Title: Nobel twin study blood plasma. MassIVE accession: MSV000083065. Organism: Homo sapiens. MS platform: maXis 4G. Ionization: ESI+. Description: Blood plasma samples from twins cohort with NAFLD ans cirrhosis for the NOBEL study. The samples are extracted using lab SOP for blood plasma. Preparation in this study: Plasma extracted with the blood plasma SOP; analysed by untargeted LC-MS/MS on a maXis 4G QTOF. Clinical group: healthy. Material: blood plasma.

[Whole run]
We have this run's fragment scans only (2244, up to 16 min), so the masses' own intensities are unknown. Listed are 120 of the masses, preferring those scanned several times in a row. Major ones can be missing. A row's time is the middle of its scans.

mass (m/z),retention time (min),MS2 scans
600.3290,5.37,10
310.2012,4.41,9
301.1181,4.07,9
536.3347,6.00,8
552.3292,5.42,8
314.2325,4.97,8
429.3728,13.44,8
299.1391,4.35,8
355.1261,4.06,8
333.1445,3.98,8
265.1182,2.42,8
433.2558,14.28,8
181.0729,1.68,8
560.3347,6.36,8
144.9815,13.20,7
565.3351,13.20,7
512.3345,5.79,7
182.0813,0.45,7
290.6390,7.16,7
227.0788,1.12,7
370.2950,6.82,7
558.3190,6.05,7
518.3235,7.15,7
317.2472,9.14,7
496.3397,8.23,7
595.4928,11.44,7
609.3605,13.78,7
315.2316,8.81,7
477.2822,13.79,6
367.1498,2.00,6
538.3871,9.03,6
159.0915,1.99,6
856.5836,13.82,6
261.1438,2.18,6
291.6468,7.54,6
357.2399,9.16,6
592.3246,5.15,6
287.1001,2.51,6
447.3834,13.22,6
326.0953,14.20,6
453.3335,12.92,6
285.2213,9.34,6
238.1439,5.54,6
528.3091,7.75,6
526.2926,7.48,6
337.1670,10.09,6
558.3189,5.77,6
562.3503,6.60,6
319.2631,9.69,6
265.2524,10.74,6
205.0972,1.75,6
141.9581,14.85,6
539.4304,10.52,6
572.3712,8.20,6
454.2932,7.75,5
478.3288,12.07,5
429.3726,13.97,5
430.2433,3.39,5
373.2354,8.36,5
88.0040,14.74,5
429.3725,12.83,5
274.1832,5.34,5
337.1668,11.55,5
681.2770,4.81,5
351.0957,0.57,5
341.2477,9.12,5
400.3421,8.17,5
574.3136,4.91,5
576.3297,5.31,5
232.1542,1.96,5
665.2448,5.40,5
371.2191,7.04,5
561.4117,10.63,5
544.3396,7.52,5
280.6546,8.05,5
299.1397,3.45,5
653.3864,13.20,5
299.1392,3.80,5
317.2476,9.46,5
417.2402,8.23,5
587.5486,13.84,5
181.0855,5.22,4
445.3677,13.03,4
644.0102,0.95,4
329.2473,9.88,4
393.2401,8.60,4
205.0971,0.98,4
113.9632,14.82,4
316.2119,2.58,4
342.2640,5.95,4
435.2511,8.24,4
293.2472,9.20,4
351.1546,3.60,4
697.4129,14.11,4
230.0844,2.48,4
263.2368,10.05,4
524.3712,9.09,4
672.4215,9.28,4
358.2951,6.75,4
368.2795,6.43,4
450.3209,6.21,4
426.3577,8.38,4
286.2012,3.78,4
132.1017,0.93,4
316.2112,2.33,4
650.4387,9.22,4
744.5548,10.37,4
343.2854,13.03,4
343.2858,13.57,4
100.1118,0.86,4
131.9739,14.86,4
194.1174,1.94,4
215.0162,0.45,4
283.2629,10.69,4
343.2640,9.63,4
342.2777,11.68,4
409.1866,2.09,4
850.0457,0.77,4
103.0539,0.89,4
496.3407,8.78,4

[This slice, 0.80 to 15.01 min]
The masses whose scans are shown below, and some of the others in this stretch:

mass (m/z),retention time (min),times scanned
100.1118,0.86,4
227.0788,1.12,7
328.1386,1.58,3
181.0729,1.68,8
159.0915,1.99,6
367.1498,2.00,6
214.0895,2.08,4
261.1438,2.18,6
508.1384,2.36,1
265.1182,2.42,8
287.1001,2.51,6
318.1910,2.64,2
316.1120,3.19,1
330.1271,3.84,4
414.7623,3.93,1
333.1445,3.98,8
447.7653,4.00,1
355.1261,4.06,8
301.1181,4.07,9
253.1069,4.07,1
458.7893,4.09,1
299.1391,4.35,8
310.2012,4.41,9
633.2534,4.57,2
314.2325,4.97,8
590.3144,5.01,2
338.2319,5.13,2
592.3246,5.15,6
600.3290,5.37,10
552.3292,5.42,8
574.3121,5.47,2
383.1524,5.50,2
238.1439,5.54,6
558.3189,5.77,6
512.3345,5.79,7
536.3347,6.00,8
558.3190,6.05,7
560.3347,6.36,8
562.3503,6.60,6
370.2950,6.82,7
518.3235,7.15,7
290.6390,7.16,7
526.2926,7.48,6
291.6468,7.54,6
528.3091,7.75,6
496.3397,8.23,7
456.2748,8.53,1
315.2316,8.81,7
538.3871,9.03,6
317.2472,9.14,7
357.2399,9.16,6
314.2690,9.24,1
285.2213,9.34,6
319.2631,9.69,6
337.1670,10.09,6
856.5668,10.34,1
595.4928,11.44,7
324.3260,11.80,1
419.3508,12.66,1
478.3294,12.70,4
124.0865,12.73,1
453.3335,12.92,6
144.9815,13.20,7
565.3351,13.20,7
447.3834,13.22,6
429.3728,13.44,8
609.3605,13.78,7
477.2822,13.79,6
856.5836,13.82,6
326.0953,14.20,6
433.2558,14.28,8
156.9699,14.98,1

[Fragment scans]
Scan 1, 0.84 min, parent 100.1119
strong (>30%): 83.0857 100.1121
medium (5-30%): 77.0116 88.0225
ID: Composition C6H14N+; not identified further. Confidence 1.00.
Assigned peaks:
83.0857 = C6H11+
100.1121 = C6H14N+ (precursor)

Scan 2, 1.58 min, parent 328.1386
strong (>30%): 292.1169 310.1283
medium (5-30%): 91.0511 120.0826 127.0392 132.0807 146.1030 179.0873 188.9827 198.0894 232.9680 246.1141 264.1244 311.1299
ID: Composition C15H22NO7+; not identified further. Confidence 0.97.
Assigned peaks:
127.0392 = C6H7O3+
132.0807 = C9H10N+
292.1169 = C15H18NO5+
310.1283 = C15H20NO6+

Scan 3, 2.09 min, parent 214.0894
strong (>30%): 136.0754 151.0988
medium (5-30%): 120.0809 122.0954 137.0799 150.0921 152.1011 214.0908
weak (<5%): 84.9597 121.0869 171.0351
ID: Likely formula C10H15NO2S ([M+H]+, ion C10H16NO2S+). Confidence 0.95.
Assigned peaks:
120.0809 = C8H10N+
122.0954 = C8H12N+
136.0754 = C8H10NO+
151.0988 = C9H13NO+•
214.0908 = C10H16NO2S+ (precursor)
Candidates for C10H15NO2S [M+H]+, with the chance of each:
4-methoxy-3,5-dimethyl-2-(methylsulfinylmethyl)pyridine, COc1c(C)cnc(CS(C)=O)c1C, p=15%
none of these, p=85%

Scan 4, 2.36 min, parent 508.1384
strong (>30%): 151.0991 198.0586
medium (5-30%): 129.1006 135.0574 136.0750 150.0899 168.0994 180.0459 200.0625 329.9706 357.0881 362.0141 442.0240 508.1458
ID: Tentative composition C22H26N3O9S+. Confidence 0.56.
Assigned peaks:
135.0574 = C4H11N2OS+
136.0750 = C8H10NO+
151.0991 = C9H13NO+•
198.0586 = C9H12NO2S+
357.0881 = C18H17N2O4S+
Candidates for C22H25N3O9S [M+H]+, with the chance of each:
COc1c(C)cnc(CS(=O)c2nc3ccc(OC4OC(C(=O)O)C(O)C(O)C4O)cc3[nH]2)c1C (in silico), p=11%
none of these, p=89%

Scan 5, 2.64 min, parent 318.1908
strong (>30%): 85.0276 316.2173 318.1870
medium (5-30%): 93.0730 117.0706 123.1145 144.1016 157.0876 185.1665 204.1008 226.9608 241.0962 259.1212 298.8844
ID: Lipid: CAR 8:1;O2 (C15H27NO6, [M+H]+). Only the carbons, unsaturation and extra oxygens of the chain are known.
Assigned peaks:
85.0276 = C4H5O2+
144.1016 = C7H14NO2+
157.0876 = C11H11N+•
204.1008 = C12H14NO2+
318.1870 = C15H28NO6+ (precursor)

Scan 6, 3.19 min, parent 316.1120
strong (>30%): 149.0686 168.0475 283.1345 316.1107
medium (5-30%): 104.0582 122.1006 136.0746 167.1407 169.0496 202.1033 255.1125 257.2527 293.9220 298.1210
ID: Unknown.

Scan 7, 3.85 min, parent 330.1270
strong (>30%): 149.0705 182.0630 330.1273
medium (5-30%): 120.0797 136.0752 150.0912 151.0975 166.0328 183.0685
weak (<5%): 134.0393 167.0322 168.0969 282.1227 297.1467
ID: [M+H]+ of C17H19N3O2S: Ufiprazole, COc1ccc2nc(SCc3ncc(C)c(OC)c3C)[nH]c2c1, or an isomer much like it. Confidence 0.97. Likely class: Benzimidazoles.
Assigned peaks:
120.0797 = C8H10N+
136.0752 = C8H10NO+
149.0705 = C8H9N2O+
150.0912 = C9H12NO+
182.0630 = C9H12NOS+
282.1227 = C16H16N3O2+
330.1273 = C17H20N3O2S+ (precursor)
Candidates for C17H19N3O2S [M+H]+, with the chance of each:
Ufiprazole, COc1ccc2nc(SCc3ncc(C)c(OC)c3C)[nH]c2c1, p=48%
none of these, p=52%

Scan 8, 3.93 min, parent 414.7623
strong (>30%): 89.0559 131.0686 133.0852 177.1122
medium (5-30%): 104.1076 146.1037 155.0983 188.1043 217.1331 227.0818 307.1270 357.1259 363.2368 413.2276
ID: Low-mass fragments fit 133.0852 C6H13O3+. Possible markers: 133.0852 (polyethylene glycol unit).

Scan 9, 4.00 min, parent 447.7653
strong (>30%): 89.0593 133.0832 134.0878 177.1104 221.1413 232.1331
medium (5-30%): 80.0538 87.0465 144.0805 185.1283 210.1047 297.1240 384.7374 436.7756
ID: Low-mass fragments fit 144.0805 C10H10N+, 89.0593 C4H9O2+. Possible markers: 89.0593 (polyethylene glycol unit).

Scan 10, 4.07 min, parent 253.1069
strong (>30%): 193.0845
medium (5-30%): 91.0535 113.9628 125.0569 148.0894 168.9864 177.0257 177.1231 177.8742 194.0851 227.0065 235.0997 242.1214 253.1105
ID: Composition C13H17O5+; not identified further. Confidence 0.95.
Assigned peaks:
91.0535 = C7H7+
193.0845 = C11H13O3+

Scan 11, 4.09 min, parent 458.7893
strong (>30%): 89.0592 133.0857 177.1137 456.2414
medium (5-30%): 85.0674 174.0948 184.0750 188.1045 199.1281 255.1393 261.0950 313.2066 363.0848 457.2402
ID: Low-mass fragments fit 133.0857 C6H13O3+, 89.0592 C4H9O2+. Possible markers: 133.0857 (polyethylene glycol unit), 89.0592 (polyethylene glycol unit).

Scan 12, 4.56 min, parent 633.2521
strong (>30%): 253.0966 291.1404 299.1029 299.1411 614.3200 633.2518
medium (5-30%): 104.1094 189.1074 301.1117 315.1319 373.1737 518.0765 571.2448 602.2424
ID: Unknown.

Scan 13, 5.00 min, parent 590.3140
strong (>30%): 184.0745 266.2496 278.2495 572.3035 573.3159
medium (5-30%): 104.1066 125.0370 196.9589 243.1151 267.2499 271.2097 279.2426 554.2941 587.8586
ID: Losses from the precursor: H2O to 572.3035. Low-mass fragments fit 104.1066 C5H14NO+.

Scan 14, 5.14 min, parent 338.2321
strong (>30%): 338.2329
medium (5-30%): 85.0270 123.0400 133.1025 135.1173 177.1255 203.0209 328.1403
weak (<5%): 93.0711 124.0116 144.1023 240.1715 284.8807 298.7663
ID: acylcarnitine; CAR 12:3; C19H31NO4; [M+H]+. The chain is known only by its carbons and double bonds.
Assigned peaks:
135.1173 = C10H15+
144.1023 = C7H14NO2+
338.2329 = C19H32NO4+ (precursor)

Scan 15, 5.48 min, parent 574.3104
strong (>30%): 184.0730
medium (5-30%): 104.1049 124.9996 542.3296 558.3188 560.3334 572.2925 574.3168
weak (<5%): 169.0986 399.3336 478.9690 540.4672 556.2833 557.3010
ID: Composition C26H50NNaO9P+; not identified further. Another ion of the same compound would help confirm this. Confidence 0.93.

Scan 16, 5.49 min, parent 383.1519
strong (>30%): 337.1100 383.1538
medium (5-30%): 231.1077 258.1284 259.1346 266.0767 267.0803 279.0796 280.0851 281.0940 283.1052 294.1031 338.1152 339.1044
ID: Losses from the precursor: C2H6O to 337.1100.

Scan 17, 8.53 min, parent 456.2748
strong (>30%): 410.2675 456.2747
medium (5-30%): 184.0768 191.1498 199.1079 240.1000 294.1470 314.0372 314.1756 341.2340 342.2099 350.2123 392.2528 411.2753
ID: Tentative composition C27H38NO5+.

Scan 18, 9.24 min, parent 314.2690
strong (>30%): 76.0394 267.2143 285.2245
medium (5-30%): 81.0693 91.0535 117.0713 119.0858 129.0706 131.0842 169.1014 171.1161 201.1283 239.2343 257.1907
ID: Tentative composition C18H36NO3+. A better scan would help confirm this.

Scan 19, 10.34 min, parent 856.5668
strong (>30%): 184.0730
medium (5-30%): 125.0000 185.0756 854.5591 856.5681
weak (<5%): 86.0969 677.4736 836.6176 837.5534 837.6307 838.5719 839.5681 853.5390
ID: Tentative composition C46H83NO11P+. Confidence 0.64.
Assigned peaks:
125.0000 = C2H6O4P+
184.0730 = C5H15NO4P+
856.5681 = C46H83NO11P+ (precursor)

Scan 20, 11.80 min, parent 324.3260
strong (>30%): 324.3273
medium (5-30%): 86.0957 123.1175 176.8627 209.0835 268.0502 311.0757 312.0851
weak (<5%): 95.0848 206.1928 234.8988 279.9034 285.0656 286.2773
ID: Low-mass fragments fit 95.0848 C7H11+, 86.0957 C5H12N+. Possible markers: 86.0957 (leucine or isoleucine immonium).

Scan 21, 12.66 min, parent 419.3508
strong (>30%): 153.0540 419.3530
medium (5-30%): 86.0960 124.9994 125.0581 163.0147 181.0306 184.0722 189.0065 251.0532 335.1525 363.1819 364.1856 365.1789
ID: Tentative composition C27H47O3+. A better scan would help confirm this.

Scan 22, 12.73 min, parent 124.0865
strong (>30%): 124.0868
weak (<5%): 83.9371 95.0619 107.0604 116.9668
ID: Tentative composition C6H10N3+.

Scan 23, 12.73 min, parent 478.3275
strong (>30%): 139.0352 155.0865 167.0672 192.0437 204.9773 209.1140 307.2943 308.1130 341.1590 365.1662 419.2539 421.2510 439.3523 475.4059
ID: Tentative composition C24H49NO6P+. A better scan would help confirm this.

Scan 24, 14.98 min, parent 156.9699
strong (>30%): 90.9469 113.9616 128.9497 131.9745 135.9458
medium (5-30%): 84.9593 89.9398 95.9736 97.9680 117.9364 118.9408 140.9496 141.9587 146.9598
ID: Likely inorganic or metal-containing ion. Confidence 0.65.

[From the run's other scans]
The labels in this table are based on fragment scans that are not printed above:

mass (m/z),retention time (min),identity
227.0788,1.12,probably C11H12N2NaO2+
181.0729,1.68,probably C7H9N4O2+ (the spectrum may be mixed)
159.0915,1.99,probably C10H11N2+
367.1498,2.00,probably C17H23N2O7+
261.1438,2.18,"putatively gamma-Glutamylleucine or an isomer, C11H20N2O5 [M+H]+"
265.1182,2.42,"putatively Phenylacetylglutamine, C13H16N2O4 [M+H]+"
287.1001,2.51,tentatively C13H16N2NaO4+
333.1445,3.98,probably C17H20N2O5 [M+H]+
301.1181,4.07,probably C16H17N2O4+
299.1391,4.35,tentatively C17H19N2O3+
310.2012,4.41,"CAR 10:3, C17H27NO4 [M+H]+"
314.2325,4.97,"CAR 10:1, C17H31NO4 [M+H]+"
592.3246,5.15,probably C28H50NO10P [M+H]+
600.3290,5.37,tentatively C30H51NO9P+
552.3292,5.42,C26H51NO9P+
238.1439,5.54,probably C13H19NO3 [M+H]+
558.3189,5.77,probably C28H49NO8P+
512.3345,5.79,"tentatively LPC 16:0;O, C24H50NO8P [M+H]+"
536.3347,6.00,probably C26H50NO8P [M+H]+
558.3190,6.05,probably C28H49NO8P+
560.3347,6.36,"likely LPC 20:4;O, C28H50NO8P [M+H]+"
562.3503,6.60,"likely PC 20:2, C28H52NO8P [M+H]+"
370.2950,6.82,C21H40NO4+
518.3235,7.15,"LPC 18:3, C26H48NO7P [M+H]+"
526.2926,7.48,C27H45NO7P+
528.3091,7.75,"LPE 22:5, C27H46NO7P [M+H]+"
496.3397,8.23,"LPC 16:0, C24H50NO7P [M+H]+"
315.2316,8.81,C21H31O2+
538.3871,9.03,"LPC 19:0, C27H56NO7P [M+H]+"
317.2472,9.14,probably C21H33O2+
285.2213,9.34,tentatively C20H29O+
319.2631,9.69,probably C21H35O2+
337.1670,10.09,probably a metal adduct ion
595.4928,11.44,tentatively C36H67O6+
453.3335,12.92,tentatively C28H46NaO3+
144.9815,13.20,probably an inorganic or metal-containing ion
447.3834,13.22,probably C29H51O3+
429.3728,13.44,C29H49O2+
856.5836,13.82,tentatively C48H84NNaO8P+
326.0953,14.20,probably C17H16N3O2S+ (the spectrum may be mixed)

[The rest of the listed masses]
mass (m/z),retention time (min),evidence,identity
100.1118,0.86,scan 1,C6H14N+
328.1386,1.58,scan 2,C15H22NO7+
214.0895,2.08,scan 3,probably C10H15NO2S [M+H]+
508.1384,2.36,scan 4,tentatively C22H26N3O9S+
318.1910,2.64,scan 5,"CAR 8:1;O2, C15H27NO6 [M+H]+"
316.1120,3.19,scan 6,unlabelled
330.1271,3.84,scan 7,"Ufiprazole or an isomer, C17H19N3O2S [M+H]+"
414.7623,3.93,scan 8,unlabelled
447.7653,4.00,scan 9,unlabelled
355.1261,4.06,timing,probably [M+Na]+ of the molecule that gives 333.1445 (C17H20N2O5)
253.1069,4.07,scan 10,C13H17O5+
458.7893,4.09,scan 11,unlabelled
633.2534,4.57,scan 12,unlabelled
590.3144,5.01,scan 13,unlabelled
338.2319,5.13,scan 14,"CAR 12:3, C19H31NO4 [M+H]+"
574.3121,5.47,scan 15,probably C26H50NNaO9P+
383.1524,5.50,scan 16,unlabelled
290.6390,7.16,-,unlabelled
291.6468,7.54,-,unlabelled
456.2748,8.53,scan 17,tentatively C27H38NO5+
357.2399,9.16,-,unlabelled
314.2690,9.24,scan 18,tentatively C18H36NO3+
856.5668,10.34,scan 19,tentatively C46H83NO11P+
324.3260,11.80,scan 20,unlabelled
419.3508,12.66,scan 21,tentatively C27H47O3+
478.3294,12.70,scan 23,tentatively C24H49NO6P+
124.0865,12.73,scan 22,tentatively C6H10N3+
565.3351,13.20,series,"probably an ethoxylated polymer, one of a series with steps of C2H4O"
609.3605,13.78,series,"probably an ethoxylated polymer, one of a series with steps of C2H4O"
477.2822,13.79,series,"probably an ethoxylated polymer, one of a series with steps of C2H4O"
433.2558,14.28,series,"probably an ethoxylated polymer, one of a series with steps of C2H4O"
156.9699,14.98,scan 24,probably an inorganic or metal-containing ion

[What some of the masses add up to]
- At 3.98 min, 2 masses probably come from one molecule, C17H20N2O5: 333.1445 [M+H]+ and 355.1261 [M+Na]+.